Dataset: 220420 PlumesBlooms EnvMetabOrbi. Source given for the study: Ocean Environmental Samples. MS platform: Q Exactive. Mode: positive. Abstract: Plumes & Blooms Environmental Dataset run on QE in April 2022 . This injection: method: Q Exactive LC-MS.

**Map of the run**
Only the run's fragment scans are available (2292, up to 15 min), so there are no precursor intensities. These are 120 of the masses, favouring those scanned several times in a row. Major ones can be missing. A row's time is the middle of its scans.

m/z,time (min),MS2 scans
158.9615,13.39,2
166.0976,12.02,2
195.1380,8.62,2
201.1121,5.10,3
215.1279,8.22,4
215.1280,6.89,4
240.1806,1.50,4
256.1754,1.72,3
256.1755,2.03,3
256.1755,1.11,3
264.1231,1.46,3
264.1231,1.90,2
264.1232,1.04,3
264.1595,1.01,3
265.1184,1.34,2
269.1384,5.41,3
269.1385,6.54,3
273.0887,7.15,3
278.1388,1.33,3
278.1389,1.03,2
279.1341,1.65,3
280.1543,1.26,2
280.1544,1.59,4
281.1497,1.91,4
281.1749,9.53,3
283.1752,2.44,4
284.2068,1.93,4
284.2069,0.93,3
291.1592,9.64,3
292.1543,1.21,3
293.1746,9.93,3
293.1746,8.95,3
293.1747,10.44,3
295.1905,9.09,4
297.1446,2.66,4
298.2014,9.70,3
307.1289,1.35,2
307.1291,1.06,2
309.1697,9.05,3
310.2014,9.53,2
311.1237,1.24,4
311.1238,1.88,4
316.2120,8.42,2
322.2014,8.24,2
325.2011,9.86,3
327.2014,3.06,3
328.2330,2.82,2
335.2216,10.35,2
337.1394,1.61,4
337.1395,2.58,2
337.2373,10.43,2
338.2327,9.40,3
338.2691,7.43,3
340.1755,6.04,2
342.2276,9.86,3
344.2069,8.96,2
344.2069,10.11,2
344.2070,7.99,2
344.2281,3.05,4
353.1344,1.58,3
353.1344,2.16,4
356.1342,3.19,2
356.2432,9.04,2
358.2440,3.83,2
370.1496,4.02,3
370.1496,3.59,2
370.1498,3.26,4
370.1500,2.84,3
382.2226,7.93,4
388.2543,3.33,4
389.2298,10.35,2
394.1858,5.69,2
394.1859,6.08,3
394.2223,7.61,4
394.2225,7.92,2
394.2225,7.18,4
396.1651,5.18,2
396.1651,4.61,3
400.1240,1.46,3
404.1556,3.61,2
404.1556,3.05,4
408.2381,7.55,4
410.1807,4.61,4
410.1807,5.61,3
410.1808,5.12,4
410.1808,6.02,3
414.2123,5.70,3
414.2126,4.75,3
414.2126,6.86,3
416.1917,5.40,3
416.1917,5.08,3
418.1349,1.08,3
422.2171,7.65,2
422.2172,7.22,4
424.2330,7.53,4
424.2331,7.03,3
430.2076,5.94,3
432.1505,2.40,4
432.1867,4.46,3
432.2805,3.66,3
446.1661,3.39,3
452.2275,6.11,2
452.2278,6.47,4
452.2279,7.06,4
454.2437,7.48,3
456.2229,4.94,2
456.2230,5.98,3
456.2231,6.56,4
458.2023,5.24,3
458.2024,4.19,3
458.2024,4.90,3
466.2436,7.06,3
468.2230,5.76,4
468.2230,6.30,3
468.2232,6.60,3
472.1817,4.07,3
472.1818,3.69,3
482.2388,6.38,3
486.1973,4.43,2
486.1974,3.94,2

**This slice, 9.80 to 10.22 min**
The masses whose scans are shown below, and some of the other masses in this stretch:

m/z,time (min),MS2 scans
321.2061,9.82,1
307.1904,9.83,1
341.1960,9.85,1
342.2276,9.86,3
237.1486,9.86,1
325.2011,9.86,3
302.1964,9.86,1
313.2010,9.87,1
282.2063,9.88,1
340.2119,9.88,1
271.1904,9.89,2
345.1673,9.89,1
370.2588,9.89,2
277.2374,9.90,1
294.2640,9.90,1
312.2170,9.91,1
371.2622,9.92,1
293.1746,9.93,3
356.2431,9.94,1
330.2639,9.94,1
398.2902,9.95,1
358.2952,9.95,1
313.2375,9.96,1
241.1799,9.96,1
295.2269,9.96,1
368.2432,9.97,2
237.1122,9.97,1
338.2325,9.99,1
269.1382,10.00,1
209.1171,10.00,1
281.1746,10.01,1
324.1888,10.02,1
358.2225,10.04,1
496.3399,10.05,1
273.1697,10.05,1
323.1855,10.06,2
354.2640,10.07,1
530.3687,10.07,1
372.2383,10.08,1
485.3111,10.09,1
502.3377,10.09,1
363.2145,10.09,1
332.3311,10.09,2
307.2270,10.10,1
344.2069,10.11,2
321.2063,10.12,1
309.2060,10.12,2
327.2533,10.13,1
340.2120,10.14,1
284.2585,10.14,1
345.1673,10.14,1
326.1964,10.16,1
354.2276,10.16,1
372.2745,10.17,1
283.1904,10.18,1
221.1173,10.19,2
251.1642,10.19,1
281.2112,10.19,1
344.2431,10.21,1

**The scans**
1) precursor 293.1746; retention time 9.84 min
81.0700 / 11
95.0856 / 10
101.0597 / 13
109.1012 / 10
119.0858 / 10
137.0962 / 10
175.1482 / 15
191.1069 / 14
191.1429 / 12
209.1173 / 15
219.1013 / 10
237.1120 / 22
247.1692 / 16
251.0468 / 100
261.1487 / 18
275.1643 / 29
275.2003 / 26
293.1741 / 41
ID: The ion is C17H25O4+. Estimated probability 0.97.
Peak formulas, by exact mass:
293.1741 C17H25O4+ precursor
275.1643 C17H23O3+ loss of H2O
261.1487 C16H21O3+ loss of CH4O
247.1692 C16H23O2+ loss of CH2O2
237.1120 C13H17O4+ loss of C4H8
219.1013 C13H15O3+ loss of C4H10O
209.1173 C12H17O3+ loss of C5H8O
191.1429 C13H19O+ loss of C4H6O3
191.1069 C12H15O2+ loss of C5H10O2
175.1482 C13H19+ loss of C4H6O4
137.0962 C9H13O+ loss of C8H12O3
119.0858 C9H11+ loss of C8H14O4
109.1012 C8H13+ loss of C9H12O4
101.0597 C5H9O2+ loss of C12H16O2
95.0856 C7H11+ loss of C10H14O4
81.0700 C6H9+

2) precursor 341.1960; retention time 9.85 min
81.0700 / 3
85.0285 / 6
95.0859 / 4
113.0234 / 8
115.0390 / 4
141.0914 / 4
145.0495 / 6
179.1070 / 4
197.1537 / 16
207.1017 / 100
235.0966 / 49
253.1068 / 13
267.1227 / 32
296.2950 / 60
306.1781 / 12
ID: Best ion formula, uncertain: C18H29O6+. Another ion of the same compound would help confirm this. Estimated probability 0.87.
Peak formulas, by exact mass:
267.1227 C14H19O5+ loss of C4H10O
253.1068 C13H17O5+ loss of C5H12O
207.1017 C12H15O3+ loss of C6H14O3
197.1537 C12H21O2+ loss of C6H8O4
145.0495 C6H9O4+ loss of C12H20O2
115.0390 C5H7O3+
113.0234 C5H5O3+
85.0285 C4H5O2+

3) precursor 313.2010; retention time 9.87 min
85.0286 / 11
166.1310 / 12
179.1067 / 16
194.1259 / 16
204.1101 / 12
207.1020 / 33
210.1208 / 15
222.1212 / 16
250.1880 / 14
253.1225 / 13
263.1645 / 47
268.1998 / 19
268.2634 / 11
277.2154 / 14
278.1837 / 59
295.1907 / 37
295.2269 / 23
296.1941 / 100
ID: Best ion formula, uncertain: C17H29O5+. Much of the strong signal is not assigned to this ion.

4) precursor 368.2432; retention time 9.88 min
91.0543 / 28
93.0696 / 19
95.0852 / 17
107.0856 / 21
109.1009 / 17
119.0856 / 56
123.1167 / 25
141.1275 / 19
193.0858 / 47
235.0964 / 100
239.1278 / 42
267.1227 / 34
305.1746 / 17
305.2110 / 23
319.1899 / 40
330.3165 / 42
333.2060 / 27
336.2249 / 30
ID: Best ion formula, uncertain: C20H34NO5+. Estimated probability 0.82.
Ranked candidates for C20H30O5 [M+NH4]+:
14-deoxy-11-hydroxyandrographolide, C=C1CCC2C(C)(CO)C(O)CCC2(C)C1C(O)CC1=CCOC1=O 10%
CC12CCC3C(C)(CO)C(O)CCC3(C)C1CC(C1=CCOC1=O)O2 9%
C=C1CCC2C(C)(CO)C(O)CCC2(C)C1CCC1=C(O)COC1=O 8%
not listed 73%
Peak formulas, by exact mass:
333.2060 C20H29O4+ loss of H2O + NH3
319.1899 C19H27O4+
305.2110 C19H29O3+ loss of CH5NO2
305.1746 C18H25O4+
267.1227 C14H19O5+ loss of C6H15N
239.1278 C13H19O4+ loss of C7H15NO
193.0858 C11H13O3+ loss of C9H21NO2
141.1275 C9H17O+
123.1167 C9H15+
119.0856 C9H11+
109.1009 C8H13+
107.0856 C8H11+
95.0852 C7H11+
93.0696 C7H9+
91.0543 C7H7+

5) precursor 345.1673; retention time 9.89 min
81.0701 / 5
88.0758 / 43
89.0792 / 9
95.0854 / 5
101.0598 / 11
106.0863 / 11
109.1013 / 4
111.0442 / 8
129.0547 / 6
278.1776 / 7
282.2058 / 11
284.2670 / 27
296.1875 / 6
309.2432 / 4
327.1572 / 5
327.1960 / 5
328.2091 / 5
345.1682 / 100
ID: Best ion formula, uncertain: C18H26NaO5+. Another ion of the same compound would help confirm this.

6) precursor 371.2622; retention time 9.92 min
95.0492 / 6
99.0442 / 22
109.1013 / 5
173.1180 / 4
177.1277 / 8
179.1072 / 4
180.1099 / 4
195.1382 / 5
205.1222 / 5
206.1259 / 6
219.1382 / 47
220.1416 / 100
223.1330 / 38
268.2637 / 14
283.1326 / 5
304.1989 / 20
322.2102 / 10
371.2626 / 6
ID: Best ion formula, uncertain: C20H36NO5+. What was isolated is the M+1 isotope of that ion.

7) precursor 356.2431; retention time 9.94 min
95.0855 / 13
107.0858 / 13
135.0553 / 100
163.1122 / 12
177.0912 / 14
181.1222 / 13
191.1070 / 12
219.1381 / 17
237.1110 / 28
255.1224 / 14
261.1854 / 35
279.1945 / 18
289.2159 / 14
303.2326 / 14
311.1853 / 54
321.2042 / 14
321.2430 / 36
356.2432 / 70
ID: The ion is C19H34NO5+. A better scan would help confirm this.

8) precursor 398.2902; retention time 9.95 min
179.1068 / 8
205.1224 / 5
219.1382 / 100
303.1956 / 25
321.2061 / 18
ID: The ion is C22H40NO5+. A better scan would help confirm this. Much of the strong signal is not assigned to this ion.

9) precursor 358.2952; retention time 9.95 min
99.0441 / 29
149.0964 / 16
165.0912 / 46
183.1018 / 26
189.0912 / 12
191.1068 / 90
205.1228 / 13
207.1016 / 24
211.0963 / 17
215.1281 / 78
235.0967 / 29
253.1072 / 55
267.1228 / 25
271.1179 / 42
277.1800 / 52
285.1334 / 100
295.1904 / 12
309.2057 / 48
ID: The ion is C20H40NO4+. A better scan would help confirm this. Much of the strong signal is not assigned to this ion.

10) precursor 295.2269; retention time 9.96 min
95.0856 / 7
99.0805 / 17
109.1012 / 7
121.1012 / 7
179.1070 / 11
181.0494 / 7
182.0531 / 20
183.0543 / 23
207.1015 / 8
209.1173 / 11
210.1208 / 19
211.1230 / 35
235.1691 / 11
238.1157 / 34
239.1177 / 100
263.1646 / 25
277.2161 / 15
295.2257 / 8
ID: Best ion formula, uncertain: C18H31O3+. Much of the strong signal is not assigned to this ion.

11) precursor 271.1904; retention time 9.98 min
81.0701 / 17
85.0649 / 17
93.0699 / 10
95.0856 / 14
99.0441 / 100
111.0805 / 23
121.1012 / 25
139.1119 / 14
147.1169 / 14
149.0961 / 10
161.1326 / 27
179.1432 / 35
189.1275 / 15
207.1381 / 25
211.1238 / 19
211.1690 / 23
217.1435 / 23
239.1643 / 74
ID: Likely formula C15H26O4 ([M+H]+, ion C15H27O4+). Estimated probability 0.88.
Peak formulas, by exact mass:
239.1643 C14H23O3+ loss of CH4O
217.1435 C11H21O4+ loss of C4H6
211.1690 C13H23O2+ loss of C2H4O2
207.1381 C13H19O2+
189.1275 C13H17O+
179.1432 C12H19O+ loss of C3H8O3
161.1326 C12H17+
149.0961 C10H13O+
147.1169 C11H15+
139.1119 C9H15O+ loss of C6H12O3
121.1012 C9H13+ loss of C6H14O4
111.0805 C7H11O+ loss of C8H16O3
99.0441 C5H7O2+ loss of C10H20O2
95.0856 C7H11+ loss of C8H16O4
93.0699 C7H9+ loss of C8H18O4
85.0649 C5H9O+ loss of C10H18O3
81.0701 C6H9+ loss of C9H18O4

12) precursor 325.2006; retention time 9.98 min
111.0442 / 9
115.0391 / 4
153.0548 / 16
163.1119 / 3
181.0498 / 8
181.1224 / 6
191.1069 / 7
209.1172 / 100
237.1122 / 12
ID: Likely formula C18H28O5 ([M+H]+, ion C18H29O5+). Estimated probability 0.81.
Peak formulas, by exact mass:
237.1122 C13H17O4+ loss of C5H12O
209.1172 C12H17O3+ loss of C6H12O2
191.1069 C12H15O2+ loss of C6H14O3
181.1224 C11H17O2+ loss of C7H12O3
181.0498 C9H9O4+ loss of C9H20O
153.0548 C8H9O3+ loss of C10H20O2
115.0391 C5H7O3+
111.0442 C6H7O2+

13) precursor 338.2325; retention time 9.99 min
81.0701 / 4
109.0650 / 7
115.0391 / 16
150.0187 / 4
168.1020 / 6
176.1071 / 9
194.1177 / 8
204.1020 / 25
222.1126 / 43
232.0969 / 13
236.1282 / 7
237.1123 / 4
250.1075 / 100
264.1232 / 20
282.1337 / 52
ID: Best ion formula, uncertain: C19H32NO4+. A better scan would help confirm this. Much of the strong signal is not assigned to this ion.

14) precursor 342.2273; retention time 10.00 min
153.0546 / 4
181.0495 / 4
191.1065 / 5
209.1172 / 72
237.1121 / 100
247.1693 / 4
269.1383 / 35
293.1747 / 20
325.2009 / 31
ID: Comes out with scan 12, and the two masses fit one molecule, C18H28O5, as [M+H]+ there and [M+NH4]+ here. That would make the ion C18H32NO5+.
Peak formulas, by exact mass:
325.2009 C18H29O5+ loss of NH3
293.1747 C17H25O4+
269.1383 C14H21O5+ loss of C4H11N
247.1693 C16H23O2+
209.1172 C12H17O3+ loss of C6H15NO2

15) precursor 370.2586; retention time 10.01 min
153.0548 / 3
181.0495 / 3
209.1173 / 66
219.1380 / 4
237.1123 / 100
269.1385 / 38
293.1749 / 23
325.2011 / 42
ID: Best ion formula, uncertain: C20H36NO5+. Estimated probability 0.60.
Peak formulas, by exact mass:
325.2011 C18H29O5+ loss of C2H7N
293.1749 C17H25O4+
269.1385 C14H21O5+ loss of C6H15N
209.1173 C12H17O3+ loss of C8H19NO2

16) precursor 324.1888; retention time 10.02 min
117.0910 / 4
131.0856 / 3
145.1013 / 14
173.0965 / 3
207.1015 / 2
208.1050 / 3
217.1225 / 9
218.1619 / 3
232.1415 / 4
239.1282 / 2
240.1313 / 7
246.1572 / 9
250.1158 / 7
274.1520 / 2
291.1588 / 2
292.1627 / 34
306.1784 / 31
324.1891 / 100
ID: Best ion formula, uncertain: C18H27O5+. What was isolated is the M+1 isotope of that ion.

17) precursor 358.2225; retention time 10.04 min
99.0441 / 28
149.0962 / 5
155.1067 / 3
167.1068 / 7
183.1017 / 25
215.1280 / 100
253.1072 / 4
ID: Best ion formula, uncertain: C18H32NO6+. A better scan would help confirm this. Estimated probability 0.81.
Peak formulas, by exact mass:
215.1280 C11H19O4+ loss of C7H13NO2
183.1017 C10H15O3+ loss of C8H17NO3
167.1068 C10H15O2+ loss of C8H17NO4
149.0962 C10H13O+
99.0441 C5H7O2+

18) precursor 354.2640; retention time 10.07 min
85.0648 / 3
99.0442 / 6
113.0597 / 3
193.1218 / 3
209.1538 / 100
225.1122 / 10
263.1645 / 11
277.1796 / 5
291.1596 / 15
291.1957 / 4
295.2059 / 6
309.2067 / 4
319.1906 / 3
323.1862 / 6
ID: Likely formula C20H32O4 ([M+NH4]+, ion C20H36NO4+). Estimated probability 0.72.
Peak formulas, by exact mass:
309.2067 C18H29O4+ loss of C2H7N
277.1796 C17H25O3+
225.1122 C12H17O4+ loss of C8H19N
209.1538 C13H21O2+ loss of C7H15NO2
99.0442 C5H7O2+

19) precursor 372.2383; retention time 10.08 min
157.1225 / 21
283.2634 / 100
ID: Best ion formula, uncertain: C19H34NO6+. Another ion of the same compound would help confirm this. Much of the strong signal is not assigned to this ion.

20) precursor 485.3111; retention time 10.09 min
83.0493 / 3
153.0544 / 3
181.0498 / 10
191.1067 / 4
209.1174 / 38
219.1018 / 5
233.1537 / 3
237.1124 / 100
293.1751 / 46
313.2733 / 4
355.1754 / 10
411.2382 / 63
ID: Likely formula C26H44O8 ([M+H]+, ion C26H45O8+). Estimated probability 0.88. Likely class: Carboxylic acids and derivatives.
Ranked candidates for C26H44O8 [M+H]+:
tetrabutyl cyclohexane-1,2,4,5-tetracarboxylate, CCCCOC(=O)C1CC(C(=O)OCCCC)C(C(=O)OCCCC)CC1C(=O)OCCCC 20%
CC(C)COC(=O)C1CC(C(=O)OCC(C)C)C(C(=O)OCC(C)C)CC1C(=O)OCC(C)C 16%
tetrabutyl cyclohexane-1,1,2,2-tetracarboxylate, CCCCOC(=O)C1(C(=O)OCCCC)CCCCC1(C(=O)OCCCC)C(=O)OCCCC 4%
CC(C)COC(=O)C1(C(=O)OCC(C)C)CCCCC1(C(=O)OCC(C)C)C(=O)OCC(C)C 3%
not listed 57%
Peak formulas, by exact mass:
411.2382 C22H35O7+ loss of C4H10O
355.1754 C18H27O7+ loss of C8H18O
293.1751 C17H25O4+ loss of C9H20O4
237.1124 C13H17O4+
219.1018 C13H15O3+
209.1174 C12H17O3+
181.0498 C9H9O4+

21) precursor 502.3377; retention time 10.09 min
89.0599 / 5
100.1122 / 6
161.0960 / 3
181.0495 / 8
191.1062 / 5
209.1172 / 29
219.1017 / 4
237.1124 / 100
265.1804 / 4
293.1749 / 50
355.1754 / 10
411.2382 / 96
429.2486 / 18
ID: Appears at about the same time as scan 20, and the two masses fit one molecule, C26H44O8, as [M+H]+ there and [M+NH4]+ here. That would make the ion C26H48NO8+.

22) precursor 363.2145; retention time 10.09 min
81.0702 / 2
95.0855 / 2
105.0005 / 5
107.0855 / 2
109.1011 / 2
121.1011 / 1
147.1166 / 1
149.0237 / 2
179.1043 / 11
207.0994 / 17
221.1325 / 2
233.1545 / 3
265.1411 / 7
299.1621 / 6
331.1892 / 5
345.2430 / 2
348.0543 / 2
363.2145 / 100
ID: Best ion formula, uncertain: C19H32NaO5+. Estimated probability 0.57.
Peak formulas, by exact mass:
363.2145 C19H32NaO5+ precursor
331.1892 C18H28NaO4+ loss of CH4O
265.1411 C13H22NaO4+ loss of C6H10O
233.1545 C15H21O2+
221.1325 C17H17+
207.0994 C10H16NaO3+ loss of C9H16O2
179.1043 C9H16NaO2+ loss of C10H16O3
149.0237 C8H5O3+
147.1166 C11H15+
121.1011 C9H13+
109.1011 C8H13+
107.0855 C8H11+
95.0855 C7H11+
81.0702 C6H9+

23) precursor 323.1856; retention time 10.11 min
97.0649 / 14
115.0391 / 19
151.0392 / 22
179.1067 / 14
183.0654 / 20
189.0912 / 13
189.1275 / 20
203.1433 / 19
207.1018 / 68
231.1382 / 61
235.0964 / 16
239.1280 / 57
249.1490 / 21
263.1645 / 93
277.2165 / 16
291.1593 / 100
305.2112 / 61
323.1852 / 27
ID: Likely formula C18H26O5 ([M+H]+, ion C18H27O5+). Estimated probability 0.86.
Peak formulas, by exact mass:
323.1852 C18H27O5+ precursor
291.1593 C17H23O4+ loss of CH4O
263.1645 C16H23O3+ loss of C2H4O2
249.1490 C15H21O3+ loss of C3H6O2
239.1280 C13H19O4+ loss of C5H8O
235.0964 C13H15O4+ loss of C5H12O
231.1382 C15H19O2+ loss of C3H8O3
207.1018 C12H15O3+ loss of C6H12O2
203.1433 C14H19O+ loss of C4H8O4
189.1275 C13H17O+ loss of C5H10O4
189.0912 C12H13O2+ loss of C6H14O3
183.0654 C9H11O4+ loss of C9H16O
179.1067 C11H15O2+ loss of C7H12O3
151.0392 C8H7O3+ loss of C10H20O2
115.0391 C5H7O3+
97.0649 C6H9O+

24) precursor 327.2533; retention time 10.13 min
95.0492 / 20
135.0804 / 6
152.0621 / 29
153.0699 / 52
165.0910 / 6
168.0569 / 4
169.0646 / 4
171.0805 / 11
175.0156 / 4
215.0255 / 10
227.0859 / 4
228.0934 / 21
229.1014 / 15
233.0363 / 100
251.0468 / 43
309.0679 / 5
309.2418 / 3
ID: The ion is C19H35O4+. A better scan would help confirm this.

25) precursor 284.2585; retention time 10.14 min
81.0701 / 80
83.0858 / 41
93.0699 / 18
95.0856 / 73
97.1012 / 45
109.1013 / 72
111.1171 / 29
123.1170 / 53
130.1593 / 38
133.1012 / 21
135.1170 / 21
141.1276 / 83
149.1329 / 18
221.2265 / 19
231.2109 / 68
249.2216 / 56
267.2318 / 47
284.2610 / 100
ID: The ion is C17H34NO2+. Estimated probability 1.00.
Peak formulas, by exact mass:
284.2610 C17H34NO2+ precursor
267.2318 C17H31O2+ loss of NH3
249.2216 C17H29O+ loss of H2O + NH3
231.2109 C17H27+ loss of 2 H2O + NH3
221.2265 C16H29+ loss of CH5NO2
149.1329 C11H17+
141.1276 C9H17O+ loss of C8H17NO
135.1170 C10H15+
133.1012 C10H13+
130.1593 C8H20N+ loss of C9H14O2
123.1170 C9H15+ loss of C8H19NO2
111.1171 C8H15+ loss of C9H19NO2
109.1013 C8H13+ loss of C9H21NO2
97.1012 C7H13+ loss of C10H21NO2
95.0856 C7H11+ loss of C10H23NO2
93.0699 C7H9+
83.0858 C6H11+
81.0701 C6H9+

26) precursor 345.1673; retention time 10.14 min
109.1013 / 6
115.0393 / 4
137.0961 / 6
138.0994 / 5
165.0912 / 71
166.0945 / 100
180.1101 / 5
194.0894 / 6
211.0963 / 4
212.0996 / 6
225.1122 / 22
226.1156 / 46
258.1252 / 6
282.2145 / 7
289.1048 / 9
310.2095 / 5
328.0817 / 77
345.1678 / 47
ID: Comes out with scan 23, and together they fit one molecule, C18H26O5, as [M+H]+ there and [M+Na]+ here. So this ion is probably C18H26NaO5+.

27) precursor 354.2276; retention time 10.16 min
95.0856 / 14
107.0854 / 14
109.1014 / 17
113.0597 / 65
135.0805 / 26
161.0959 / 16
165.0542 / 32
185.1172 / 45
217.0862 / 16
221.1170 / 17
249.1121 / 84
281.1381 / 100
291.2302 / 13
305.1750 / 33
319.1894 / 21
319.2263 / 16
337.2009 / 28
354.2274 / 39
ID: Likely formula C19H28O5 ([M+NH4]+, ion C19H32NO5+). Estimated probability 0.86.
Peak formulas, by exact mass:
354.2274 C19H32NO5+ precursor
337.2009 C19H29O5+ loss of NH3
305.1750 C18H25O4+
281.1381 C15H21O5+ loss of C4H11N
221.1170 C13H17O3+ loss of C6H15NO2
185.1172 C10H17O3+ loss of C9H15NO2
165.0542 C9H9O3+ loss of C10H23NO2
161.0959 C11H13O+ loss of C8H19NO4
135.0805 C9H11O+
113.0597 C6H9O2+
109.1014 C8H13+
107.0854 C8H11+
95.0856 C7H11+

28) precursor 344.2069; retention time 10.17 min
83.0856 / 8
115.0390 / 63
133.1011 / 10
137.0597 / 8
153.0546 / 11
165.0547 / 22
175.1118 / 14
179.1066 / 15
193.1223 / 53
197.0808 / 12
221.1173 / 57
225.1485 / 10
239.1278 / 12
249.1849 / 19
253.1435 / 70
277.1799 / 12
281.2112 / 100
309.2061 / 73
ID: Likely formula C17H26O6 ([M+NH4]+, ion C17H30NO6+). Estimated probability 0.84.
Peak formulas, by exact mass:
253.1435 C14H21O4+ loss of C3H9NO2
249.1849 C16H25O2+ loss of CH5NO4
239.1278 C13H19O4+ loss of C4H11NO2
225.1485 C13H21O3+ loss of C4H9NO3
197.0808 C10H13O4+ loss of C7H17NO2
193.1223 C12H17O2+ loss of C5H13NO4
179.1066 C11H15O2+ loss of C6H15NO4
175.1118 C12H15O+
165.0547 C9H9O3+
153.0546 C8H9O3+ loss of C9H21NO3
137.0597 C8H9O2+
133.1011 C10H13+
115.0390 C5H7O3+
83.0856 C6H11+

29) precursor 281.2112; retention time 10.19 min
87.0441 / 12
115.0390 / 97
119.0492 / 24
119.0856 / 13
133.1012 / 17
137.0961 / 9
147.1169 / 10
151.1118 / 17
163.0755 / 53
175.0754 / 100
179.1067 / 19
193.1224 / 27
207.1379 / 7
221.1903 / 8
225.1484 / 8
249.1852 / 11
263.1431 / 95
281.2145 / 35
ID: Best ion formula, uncertain: C17H29O3+.

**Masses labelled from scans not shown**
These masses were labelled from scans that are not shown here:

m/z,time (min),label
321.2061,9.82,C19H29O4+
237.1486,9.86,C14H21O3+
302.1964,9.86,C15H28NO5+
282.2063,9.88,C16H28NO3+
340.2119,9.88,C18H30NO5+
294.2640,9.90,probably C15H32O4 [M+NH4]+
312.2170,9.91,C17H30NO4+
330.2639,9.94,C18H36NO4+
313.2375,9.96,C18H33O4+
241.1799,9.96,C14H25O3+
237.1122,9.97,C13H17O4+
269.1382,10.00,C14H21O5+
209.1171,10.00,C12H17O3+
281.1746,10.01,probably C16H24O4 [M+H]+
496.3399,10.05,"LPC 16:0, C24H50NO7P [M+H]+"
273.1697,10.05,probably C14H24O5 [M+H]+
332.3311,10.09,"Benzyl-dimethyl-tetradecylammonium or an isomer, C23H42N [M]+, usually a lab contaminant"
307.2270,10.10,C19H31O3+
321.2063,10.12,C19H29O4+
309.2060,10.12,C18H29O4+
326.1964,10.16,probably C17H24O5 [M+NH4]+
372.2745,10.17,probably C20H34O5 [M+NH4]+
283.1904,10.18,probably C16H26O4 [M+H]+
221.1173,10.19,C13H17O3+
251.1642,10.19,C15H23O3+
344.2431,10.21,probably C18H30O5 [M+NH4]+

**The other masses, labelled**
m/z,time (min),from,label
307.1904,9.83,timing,probably [M+H-H2O]+ of the molecule that gives 325.2011 (C18H28O5)
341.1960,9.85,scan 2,tentatively C18H29O6+
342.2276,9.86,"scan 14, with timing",probably [M+NH4]+ of the molecule that gives 325.2011 (C18H28O5)
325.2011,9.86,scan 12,probably C18H28O5 [M+H]+
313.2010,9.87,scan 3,tentatively C17H29O5+ (the spectrum may be mixed)
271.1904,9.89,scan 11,probably C15H26O4 [M+H]+
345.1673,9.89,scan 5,tentatively C18H26NaO5+
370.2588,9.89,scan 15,tentatively C20H36NO5+
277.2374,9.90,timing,probably [M+H]+ of the molecule that gives 294.2640 (C15H32O4)
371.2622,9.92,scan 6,perhaps an isotope peak of C20H36NO5+
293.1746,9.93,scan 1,C17H25O4+
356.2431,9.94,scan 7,probably C19H34NO5+
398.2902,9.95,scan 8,probably C22H40NO5+ (the spectrum may be mixed)
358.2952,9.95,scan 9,probably C20H40NO4+ (the spectrum may be mixed)
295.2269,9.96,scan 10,tentatively C18H31O3+ (the spectrum may be mixed)
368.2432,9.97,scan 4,tentatively C20H34NO5+
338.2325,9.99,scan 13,tentatively C19H32NO4+ (the spectrum may be mixed)
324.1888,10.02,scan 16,perhaps an isotope peak of C18H27O5+
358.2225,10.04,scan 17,tentatively C18H32NO6+
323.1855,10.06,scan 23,probably C18H26O5 [M+H]+
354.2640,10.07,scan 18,probably C20H32O4 [M+NH4]+
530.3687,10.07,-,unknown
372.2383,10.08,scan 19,tentatively C19H34NO6+ (the spectrum may be mixed)
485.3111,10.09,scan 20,probably C26H44O8 [M+H]+
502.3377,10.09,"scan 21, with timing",probably [M+NH4]+ of the molecule that gives 485.3111 (C26H44O8)
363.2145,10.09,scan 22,tentatively C19H32NaO5+
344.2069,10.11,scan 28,probably C17H26O6 [M+NH4]+
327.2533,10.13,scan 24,probably C19H35O4+
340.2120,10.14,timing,probably [M+NH4]+ of the molecule that gives 323.1855 (C18H26O5)
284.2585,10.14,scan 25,C17H34NO2+
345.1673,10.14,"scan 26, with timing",probably [M+Na]+ of the molecule that gives 323.1855 (C18H26O5)
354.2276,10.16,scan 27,probably C19H28O5 [M+NH4]+
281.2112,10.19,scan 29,tentatively C17H29O3+

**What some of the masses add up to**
- At 9.86 min, 3 masses probably come from one molecule, C18H28O5: 325.2011 [M+H]+, 342.2276 [M+NH4]+ and 307.1904 [M+H-H2O]+.
- At 9.90 min, 2 masses probably come from one molecule, C15H32O4: 294.2640 [M+NH4]+ and 277.2374 [M+H]+.
- At 10.06 min, 3 masses probably come from one molecule, C18H26O5: 323.1855 [M+H]+, 345.1673 [M+Na]+ and 340.2120 [M+NH4]+.
- At 10.09 min, 2 masses probably come from one molecule, C26H44O8: 485.3111 [M+H]+ and 502.3377 [M+NH4]+.